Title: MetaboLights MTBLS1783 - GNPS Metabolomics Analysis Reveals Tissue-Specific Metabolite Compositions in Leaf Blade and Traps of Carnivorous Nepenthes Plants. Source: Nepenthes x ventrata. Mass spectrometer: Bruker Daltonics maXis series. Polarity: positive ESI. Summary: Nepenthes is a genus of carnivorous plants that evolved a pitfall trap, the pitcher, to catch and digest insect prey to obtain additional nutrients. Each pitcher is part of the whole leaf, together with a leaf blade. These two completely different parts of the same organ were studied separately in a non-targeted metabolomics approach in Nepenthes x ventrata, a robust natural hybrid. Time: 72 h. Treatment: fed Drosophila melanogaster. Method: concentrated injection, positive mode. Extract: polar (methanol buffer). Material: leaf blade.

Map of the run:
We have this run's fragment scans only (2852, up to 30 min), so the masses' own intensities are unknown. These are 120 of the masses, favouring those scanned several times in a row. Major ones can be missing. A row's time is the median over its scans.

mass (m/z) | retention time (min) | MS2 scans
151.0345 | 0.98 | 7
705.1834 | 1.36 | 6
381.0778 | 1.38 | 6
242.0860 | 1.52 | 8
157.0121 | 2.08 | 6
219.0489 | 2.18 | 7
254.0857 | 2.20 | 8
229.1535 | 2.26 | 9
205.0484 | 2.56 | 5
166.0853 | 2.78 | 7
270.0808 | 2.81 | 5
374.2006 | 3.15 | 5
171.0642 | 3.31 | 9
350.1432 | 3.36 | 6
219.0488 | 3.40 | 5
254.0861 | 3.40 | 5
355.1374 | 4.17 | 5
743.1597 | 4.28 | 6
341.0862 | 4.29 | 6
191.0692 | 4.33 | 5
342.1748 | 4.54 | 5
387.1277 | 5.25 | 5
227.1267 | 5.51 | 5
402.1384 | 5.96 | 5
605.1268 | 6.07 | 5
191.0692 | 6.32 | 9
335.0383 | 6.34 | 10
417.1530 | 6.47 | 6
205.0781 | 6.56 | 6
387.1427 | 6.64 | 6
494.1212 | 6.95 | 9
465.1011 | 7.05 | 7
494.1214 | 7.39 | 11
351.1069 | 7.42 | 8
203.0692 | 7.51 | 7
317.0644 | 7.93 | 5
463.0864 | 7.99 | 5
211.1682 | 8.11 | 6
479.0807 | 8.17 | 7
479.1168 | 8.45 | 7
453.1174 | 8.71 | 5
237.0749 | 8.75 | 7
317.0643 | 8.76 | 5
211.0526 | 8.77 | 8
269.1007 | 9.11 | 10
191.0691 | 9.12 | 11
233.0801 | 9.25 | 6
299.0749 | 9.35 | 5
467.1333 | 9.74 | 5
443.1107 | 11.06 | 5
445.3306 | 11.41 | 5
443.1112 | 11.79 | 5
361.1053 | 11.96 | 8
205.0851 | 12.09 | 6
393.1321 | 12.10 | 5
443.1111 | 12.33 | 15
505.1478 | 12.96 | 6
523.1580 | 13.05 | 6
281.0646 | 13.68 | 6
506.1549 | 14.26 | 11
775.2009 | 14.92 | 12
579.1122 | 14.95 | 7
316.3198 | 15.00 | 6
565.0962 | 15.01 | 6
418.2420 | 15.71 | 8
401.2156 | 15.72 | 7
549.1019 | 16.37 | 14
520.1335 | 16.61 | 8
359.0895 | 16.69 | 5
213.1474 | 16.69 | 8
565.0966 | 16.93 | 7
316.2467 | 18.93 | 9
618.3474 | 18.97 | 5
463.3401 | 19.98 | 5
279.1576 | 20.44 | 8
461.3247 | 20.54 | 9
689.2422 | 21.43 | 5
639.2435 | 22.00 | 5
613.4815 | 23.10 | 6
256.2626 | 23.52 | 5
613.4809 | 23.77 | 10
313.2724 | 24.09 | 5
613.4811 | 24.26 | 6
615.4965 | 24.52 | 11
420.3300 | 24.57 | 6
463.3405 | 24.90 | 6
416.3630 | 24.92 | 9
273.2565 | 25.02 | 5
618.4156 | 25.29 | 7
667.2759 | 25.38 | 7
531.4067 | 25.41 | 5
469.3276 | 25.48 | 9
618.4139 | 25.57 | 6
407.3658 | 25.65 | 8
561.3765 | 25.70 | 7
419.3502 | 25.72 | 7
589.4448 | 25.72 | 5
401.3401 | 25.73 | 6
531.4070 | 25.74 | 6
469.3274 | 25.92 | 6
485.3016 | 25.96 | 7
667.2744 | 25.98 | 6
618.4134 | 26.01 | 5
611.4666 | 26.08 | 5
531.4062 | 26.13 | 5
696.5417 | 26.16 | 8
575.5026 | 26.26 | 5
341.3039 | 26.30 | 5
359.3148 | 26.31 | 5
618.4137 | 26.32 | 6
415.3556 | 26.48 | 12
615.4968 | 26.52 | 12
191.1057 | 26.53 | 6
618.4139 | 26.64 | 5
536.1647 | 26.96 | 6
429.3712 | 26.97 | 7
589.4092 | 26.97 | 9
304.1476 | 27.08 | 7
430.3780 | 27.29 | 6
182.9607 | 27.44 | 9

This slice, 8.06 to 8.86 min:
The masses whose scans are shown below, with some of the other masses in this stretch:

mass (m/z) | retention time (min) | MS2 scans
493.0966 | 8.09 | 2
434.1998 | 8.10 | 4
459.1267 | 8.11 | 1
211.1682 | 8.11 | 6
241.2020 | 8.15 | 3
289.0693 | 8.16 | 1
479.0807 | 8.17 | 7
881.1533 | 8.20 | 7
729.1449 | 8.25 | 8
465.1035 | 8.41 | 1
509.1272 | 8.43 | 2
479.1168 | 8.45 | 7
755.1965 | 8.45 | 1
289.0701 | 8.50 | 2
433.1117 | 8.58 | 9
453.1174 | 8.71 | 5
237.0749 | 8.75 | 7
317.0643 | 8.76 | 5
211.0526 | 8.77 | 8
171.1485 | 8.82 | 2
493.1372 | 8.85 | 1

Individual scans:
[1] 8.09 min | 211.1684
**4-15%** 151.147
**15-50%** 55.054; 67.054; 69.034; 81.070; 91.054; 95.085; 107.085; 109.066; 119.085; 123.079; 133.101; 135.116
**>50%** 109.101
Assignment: Ion C13H23O2+, likely [M+H]+ of C13H22O2; structure open.
Peaks:
- 151.147 C11H19+
- 135.116 C10H15+
- 133.101 C10H13+
- 123.079 C8H11O+
- 109.101 C8H13+
- 107.085 C8H11+
- 95.085 C7H11+
- 91.054 C7H7+
- 81.070 C6H9+
- 69.034 C4H5O+
- 67.054 C5H7+
- 55.054 C4H7+

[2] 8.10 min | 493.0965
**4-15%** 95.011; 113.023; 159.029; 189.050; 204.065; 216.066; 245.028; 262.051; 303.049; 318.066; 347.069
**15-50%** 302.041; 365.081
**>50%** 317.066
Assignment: [M+H]+ of C22H20O13; probably COc1cc(-c2oc3cc(O)cc(O)c3c(=O)c2OC2OC(C(=O)O)C(O)C(O)C2O)ccc1O or a near isomer. Class: Flavonoids.
Peaks:
- 317.066 C16H13O7+
- 303.049 C15H11O7+
- 302.041 C15H10O7+•
- 245.028 C9H9O8+
- 159.029 C6H7O5+
- 113.023 C5H5O3+
Ranked candidates for C22H20O13 [M+H]+:
- COc1cc(-c2oc3cc(O)cc(O)c3c(=O)c2OC2OC(C(=O)O)C(O)C(O)C2O)ccc1O: 0.45
- COc1cc(-c2oc3cc(O)cc(O)c3c(=O)c2OC(=O)C(O)C(O)C(O)C(O)C=O)ccc1O: 0.06
- none of these: 0.49

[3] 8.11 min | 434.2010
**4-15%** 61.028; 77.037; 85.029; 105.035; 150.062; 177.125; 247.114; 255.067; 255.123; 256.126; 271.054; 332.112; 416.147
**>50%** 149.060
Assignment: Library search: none. No confident formula. Fragments with one fitting formula: 85.029 C4H5O2+, 61.028 C2H5O2+.

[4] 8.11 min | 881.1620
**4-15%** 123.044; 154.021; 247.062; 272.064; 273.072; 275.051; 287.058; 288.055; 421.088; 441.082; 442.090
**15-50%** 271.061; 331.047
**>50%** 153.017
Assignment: Tentative composition C34H41O25S+. A better scan would help confirm this.
Peaks:
- 421.088 C27H17O3S+
- 331.047 C13H15O8S+
- 287.058 C12H15O6S+
- 275.051 C18H11OS+
- 273.072 C19H13S+
- 271.061 C12H15O5S+
- 247.062 C10H15O5S+
- 153.017 C7H5O4+
- 123.044 C7H7O2+

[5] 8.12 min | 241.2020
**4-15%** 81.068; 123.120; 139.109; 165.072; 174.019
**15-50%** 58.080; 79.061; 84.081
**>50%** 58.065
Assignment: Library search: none. No confident formula. Fragments with one fitting formula: 84.081 C5H10N+, 58.065 C3H8N+.

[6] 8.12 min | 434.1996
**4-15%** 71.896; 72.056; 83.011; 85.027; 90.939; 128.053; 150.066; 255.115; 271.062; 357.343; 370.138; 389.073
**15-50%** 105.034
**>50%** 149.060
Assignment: Tentative composition C19H32NO10+.
Peaks:
- 149.060 C9H9O2+
- 105.034 C7H5O+
- 85.027 C4H5O2+

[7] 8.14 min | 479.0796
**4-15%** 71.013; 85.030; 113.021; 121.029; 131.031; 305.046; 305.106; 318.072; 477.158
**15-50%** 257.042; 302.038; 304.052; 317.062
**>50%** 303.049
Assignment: The ion is C21H19O13+. A better scan would help confirm this.

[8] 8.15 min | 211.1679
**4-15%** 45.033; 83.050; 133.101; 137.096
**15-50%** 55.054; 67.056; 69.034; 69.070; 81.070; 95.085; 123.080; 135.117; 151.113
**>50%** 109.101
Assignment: Ion C13H23O2+, likely [M+H]+ of C13H22O2; structure open.
Peaks:
- 137.096 C9H13O+
- 135.117 C10H15+
- 133.101 C10H13+
- 123.080 C8H11O+
- 109.101 C8H13+
- 95.085 C7H11+
- 83.050 C5H7O+
- 81.070 C6H9+
- 69.070 C5H9+
- 69.034 C4H5O+
- 55.054 C4H7+
- 45.033 C2H5O+

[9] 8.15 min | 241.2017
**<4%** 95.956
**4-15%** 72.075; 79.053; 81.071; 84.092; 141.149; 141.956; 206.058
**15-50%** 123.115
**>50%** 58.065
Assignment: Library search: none. No confident formula. Fragments with one fitting formula: 58.065 C3H8N+.

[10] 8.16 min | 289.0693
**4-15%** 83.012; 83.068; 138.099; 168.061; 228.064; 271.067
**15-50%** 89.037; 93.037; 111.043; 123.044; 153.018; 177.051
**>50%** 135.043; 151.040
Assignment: Ion C15H13O6+, likely [M+H]+ of C15H12O6; structure open.

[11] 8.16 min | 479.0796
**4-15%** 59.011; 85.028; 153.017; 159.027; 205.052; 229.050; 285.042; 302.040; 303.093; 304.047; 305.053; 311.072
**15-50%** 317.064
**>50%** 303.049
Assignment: [M+H]+ of C21H18O13; a weak lead is Quercetin-3-O-glucuronide, O=C(O)C1OC(Oc2c(-c3ccc(O)c(O)c3)oc3cc(O)cc(O)c3c2=O)C(O)C(O)C1O or something close to it. Class: Flavonoids.
Peaks:
- 317.064 C16H13O7+
- 303.049 C15H11O7+
- 229.050 C13H9O4+
- 85.028 C4H5O2+

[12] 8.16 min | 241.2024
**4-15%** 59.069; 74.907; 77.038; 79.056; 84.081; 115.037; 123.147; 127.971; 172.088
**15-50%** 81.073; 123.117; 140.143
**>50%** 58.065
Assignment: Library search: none. No confident formula. Fragments with one fitting formula: 140.143 C9H18N+, 58.065 C3H8N+.

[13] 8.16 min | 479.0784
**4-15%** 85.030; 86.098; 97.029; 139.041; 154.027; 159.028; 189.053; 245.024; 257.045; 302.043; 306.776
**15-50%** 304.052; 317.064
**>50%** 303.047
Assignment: [M+H]+ of C21H18O13; a weak lead is Quercetin-3-O-glucuronide, O=C(O)C1OC(Oc2c(-c3ccc(O)c(O)c3)oc3cc(O)cc(O)c3c2=O)C(O)C(O)C1O or something close to it. Class: Flavonoids.
Peaks:
- 317.064 C16H13O7+
- 303.047 C15H11O7+
- 302.043 C15H10O7+•
- 257.045 C14H9O5+
- 189.053 C11H9O3+
- 159.028 C6H7O5+

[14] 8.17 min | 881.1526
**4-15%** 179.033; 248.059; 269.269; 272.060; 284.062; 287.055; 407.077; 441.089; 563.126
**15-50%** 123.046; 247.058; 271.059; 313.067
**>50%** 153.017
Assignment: Tentative composition C44H33O20+.
Peaks:
- 407.077 C22H15O8+
- 287.055 C15H11O6+
- 271.059 C15H11O5+
- 247.058 C13H11O5+
- 179.033 C9H7O4+
- 153.017 C7H5O4+

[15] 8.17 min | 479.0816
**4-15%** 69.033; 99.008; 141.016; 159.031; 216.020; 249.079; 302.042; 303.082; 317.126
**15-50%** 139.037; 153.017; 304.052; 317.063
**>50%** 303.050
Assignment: [M+H]+ of C21H18O13; a weak lead is Quercetin-3-O-glucuronide, O=C(O)C1OC(Oc2c(-c3ccc(O)c(O)c3)oc3cc(O)cc(O)c3c2=O)C(O)C(O)C1O or something close to it. Class: Flavonoids.
Peaks:
- 317.063 C16H13O7+
- 303.050 C15H11O7+
- 302.042 C15H10O7+•
- 153.017 C7H5O4+
- 99.008 C4H3O3+
- 69.033 C4H5O+

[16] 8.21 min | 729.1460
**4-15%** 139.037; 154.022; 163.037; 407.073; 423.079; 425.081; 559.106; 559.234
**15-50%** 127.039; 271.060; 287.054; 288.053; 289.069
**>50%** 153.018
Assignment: Ion C37H29O16+, likely [M+H]+ of C37H28O16; structure open. A better scan would help confirm this.
Peaks:
- 559.106 C26H23O14+
- 289.069 C15H13O6+
- 287.054 C15H11O6+
- 271.060 C15H11O5+
- 153.018 C7H5O4+
- 127.039 C6H7O3+

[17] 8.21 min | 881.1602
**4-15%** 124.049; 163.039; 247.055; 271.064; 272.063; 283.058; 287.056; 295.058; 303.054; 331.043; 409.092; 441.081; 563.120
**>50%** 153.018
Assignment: Tentative composition C34H41O25S+. A better scan would help confirm this.
Peaks:
- 409.092 C22H17O8+
- 287.056 C12H15O6S+
- 283.058 C20H11S+
- 163.039 C9H7O3+
- 153.018 C7H5O4+

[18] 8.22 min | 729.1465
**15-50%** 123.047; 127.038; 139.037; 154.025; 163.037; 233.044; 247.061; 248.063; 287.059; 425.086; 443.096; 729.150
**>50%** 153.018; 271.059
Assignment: Ion C37H29O16+, likely [M+H]+ of C37H28O16; structure open. A better scan would help confirm this.
Peaks:
- 729.150 C37H29O16+ precursor
- 443.096 C22H19O10+
- 425.086 C22H17O9+
- 271.059 C15H11O5+
- 247.061 C13H11O5+
- 233.044 C12H9O5+
- 154.025 C7H6O4+•
- 153.018 C7H5O4+
- 127.038 C6H7O3+

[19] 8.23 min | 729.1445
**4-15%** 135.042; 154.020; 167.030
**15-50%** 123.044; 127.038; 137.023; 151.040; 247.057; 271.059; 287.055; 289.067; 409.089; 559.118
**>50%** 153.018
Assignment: Ion C37H29O16+, likely [M+H]+ of C37H28O16; structure open.
Peaks:
- 409.089 C22H17O8+
- 287.055 C15H11O6+
- 271.059 C15H11O5+
- 153.018 C7H5O4+
- 137.023 C7H5O3+
- 127.038 C6H7O3+
- 123.044 C7H7O2+

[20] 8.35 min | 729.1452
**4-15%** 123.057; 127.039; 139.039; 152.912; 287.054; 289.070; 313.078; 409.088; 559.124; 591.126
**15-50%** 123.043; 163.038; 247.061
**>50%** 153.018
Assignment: Tentative composition C37H29O16+. A better scan would help confirm this.
Peaks:
- 591.126 C34H23O10+
- 559.124 C30H23O11+
- 289.070 C15H13O6+
- 287.054 C15H11O6+
- 163.038 C9H7O3+
- 153.018 C7H5O4+
- 139.039 C7H7O3+
- 127.039 C6H7O3+
- 123.043 C7H7O2+

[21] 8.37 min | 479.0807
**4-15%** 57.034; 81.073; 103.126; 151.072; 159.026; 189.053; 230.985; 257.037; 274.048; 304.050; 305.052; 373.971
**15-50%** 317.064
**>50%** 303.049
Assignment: [M+H]+ of C21H18O13; a weak lead is Quercetin-3-O-glucuronide, O=C(O)C1OC(Oc2c(-c3ccc(O)c(O)c3)oc3cc(O)cc(O)c3c2=O)C(O)C(O)C1O or something close to it. Class: Flavonoids.
Peaks:
- 317.064 C16H13O7+
- 303.049 C15H11O7+
- 189.053 C11H9O3+
- 57.034 C3H5O+
Ranked candidates for C21H18O13 [M+H]+:
- Quercetin-3-O-glucuronide, O=C(O)C1OC(Oc2c(-c3ccc(O)c(O)c3)oc3cc(O)cc(O)c3c2=O)C(O)C(O)C1O: 0.10
- none of these: 0.90

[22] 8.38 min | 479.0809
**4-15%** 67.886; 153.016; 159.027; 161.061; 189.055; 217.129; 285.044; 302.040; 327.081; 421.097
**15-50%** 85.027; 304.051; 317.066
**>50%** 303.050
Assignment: [M+H]+ of C21H18O13; probably Quercetin-3-O-glucuronide, O=C(O)C1OC(Oc2c(-c3ccc(O)c(O)c3)oc3cc(O)cc(O)c3c2=O)C(O)C(O)C1O or a near isomer. Class: Flavonoids.
Peaks:
- 317.066 C16H13O7+
- 303.050 C15H11O7+
- 302.040 C15H10O7+•
- 189.055 C11H9O3+
Ranked candidates for C21H18O13 [M+H]+:
- Quercetin-3-O-glucuronide, O=C(O)C1OC(Oc2c(-c3ccc(O)c(O)c3)oc3cc(O)cc(O)c3c2=O)C(O)C(O)C1O: 0.15
- none of these: 0.85

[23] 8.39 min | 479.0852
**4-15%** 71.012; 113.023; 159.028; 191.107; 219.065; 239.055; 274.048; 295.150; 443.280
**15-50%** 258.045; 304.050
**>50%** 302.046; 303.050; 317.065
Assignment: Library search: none. No confident formula. Fragments with one fitting formula: 113.023 C5H5O3+, 71.012 C3H3O2+.

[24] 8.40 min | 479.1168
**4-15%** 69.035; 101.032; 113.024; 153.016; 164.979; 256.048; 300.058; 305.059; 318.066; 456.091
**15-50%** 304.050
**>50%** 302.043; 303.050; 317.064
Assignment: The ion is C22H23O12+. A better scan would help confirm this.
Peaks:
- 317.064 C16H13O7+
- 303.050 C15H11O7+
- 302.043 C15H10O7+•
- 113.024 C5H5O3+

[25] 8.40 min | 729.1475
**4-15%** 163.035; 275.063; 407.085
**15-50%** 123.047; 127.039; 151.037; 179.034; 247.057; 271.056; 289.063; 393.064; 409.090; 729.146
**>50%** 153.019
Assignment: Tentative composition C34H33O16S+. A better scan would help confirm this.
Peaks:
- 729.146 C34H33O16S+ precursor
- 271.056 C19H11S+
- 247.057 C17H11S+
- 179.034 C9H7O4+
- 127.039 C6H7O3+
- 123.047 C4H11O2S+

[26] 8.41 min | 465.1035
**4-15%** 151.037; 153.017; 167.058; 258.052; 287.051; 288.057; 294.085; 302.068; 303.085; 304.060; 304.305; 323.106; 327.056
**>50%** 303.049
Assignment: The ion is C21H21O12+. A better scan would help confirm this.
Peaks:
- 327.056 C10H15O12+
- 303.085 C16H15O6+
- 303.049 C15H11O7+

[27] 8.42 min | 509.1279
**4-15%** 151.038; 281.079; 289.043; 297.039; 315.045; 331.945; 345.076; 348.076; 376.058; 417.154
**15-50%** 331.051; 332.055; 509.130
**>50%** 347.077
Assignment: Ion C23H25O13+, likely [M+H]+ of C23H24O13; structure open. Class: Flavonoids.
Peaks:
- 509.130 C23H25O13+ precursor
- 376.058 C21H12O7+•
- 347.077 C17H15O8+
- 345.076 C21H13O5+
- 331.051 C9H15O13+
- 297.039 C16H9O6+
- 281.079 C17H13O4+

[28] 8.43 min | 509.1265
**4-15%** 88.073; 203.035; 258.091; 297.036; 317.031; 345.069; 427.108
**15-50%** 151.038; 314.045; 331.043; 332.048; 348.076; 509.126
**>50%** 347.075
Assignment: Ion C23H25O13+, likely [M+H]+ of C23H24O13; structure open.

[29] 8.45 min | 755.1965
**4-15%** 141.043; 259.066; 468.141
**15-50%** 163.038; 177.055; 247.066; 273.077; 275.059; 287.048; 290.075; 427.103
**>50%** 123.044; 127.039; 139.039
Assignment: Ion C40H35O15+, likely [M+H]+ of C40H34O15; structure open. A better scan would help confirm this.
Peaks:
- 468.141 C25H24O9+•
- 427.103 C22H19O9+
- 275.059 C7H15O11+
- 259.066 C7H15O10+
- 247.066 C6H15O10+
- 177.055 C10H9O3+
- 163.038 C9H7O3+
- 139.039 C7H7O3+
- 127.039 C6H7O3+
- 123.044 C7H7O2+
Ranked candidates for C40H34O15 [M+H]+:
- COc1cc(C=CC(=O)OC2Cc3c(O)cc(O)c(C4c5c(O)cc(O)cc5OC(c5ccc(O)c(O)c5)C4O)c3OC2c2ccc(O)c(O)c2)ccc1O (in silico): 0.14
- none of these: 0.86

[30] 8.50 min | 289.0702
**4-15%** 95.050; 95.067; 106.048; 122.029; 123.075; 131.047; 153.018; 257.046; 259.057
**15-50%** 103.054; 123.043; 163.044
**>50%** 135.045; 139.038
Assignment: The ion is C15H13O6+. A better scan would help confirm this.

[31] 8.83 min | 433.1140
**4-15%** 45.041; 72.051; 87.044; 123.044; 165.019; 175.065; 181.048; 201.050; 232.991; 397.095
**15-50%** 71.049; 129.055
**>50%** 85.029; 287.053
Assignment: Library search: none. No confident formula. Losses from the precursor: 2 H2O to 397.095. Fragments with one fitting formula: 123.044 C7H7O2+, 87.044 C4H7O2+, 85.029 C4H5O2+.

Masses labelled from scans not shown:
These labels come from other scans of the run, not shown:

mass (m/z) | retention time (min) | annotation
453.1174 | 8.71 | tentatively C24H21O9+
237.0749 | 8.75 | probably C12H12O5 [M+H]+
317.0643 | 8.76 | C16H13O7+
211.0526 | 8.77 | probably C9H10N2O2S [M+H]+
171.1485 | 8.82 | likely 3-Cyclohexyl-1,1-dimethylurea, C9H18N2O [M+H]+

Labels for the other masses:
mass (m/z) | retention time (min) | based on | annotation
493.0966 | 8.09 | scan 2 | likely COc1cc(-c2oc3cc(O)cc(O)c3c(=O)c2OC2OC(C(=O)O)C(O)C(O)C2O)ccc1O or an isomer, C22H20O13 [M+H]+
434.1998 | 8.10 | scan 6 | tentatively C19H32NO10+
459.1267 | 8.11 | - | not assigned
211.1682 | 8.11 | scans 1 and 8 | probably C13H22O2 [M+H]+
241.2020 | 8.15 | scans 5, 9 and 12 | not assigned
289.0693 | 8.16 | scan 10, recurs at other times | probably C15H12O6 [M+H]+ (perhaps background, or a peak's tail)
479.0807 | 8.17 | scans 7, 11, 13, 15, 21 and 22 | likely Quercetin-3-O-glucuronide or an isomer, C21H18O13 [M+H]+
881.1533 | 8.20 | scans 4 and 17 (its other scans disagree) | tentatively C34H41O25S+
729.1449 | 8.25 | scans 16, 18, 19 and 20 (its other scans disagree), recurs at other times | probably C37H28O16 [M+H]+ (perhaps background, or a peak's tail)
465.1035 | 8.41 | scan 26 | probably C21H21O12+
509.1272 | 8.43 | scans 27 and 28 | probably C23H24O13 [M+H]+
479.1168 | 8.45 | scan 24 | probably C22H23O12+
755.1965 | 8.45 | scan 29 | probably C40H34O15 [M+H]+
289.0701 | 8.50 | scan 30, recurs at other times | probably C15H13O6+ (perhaps background, or a peak's tail)
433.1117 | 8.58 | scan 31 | not assigned
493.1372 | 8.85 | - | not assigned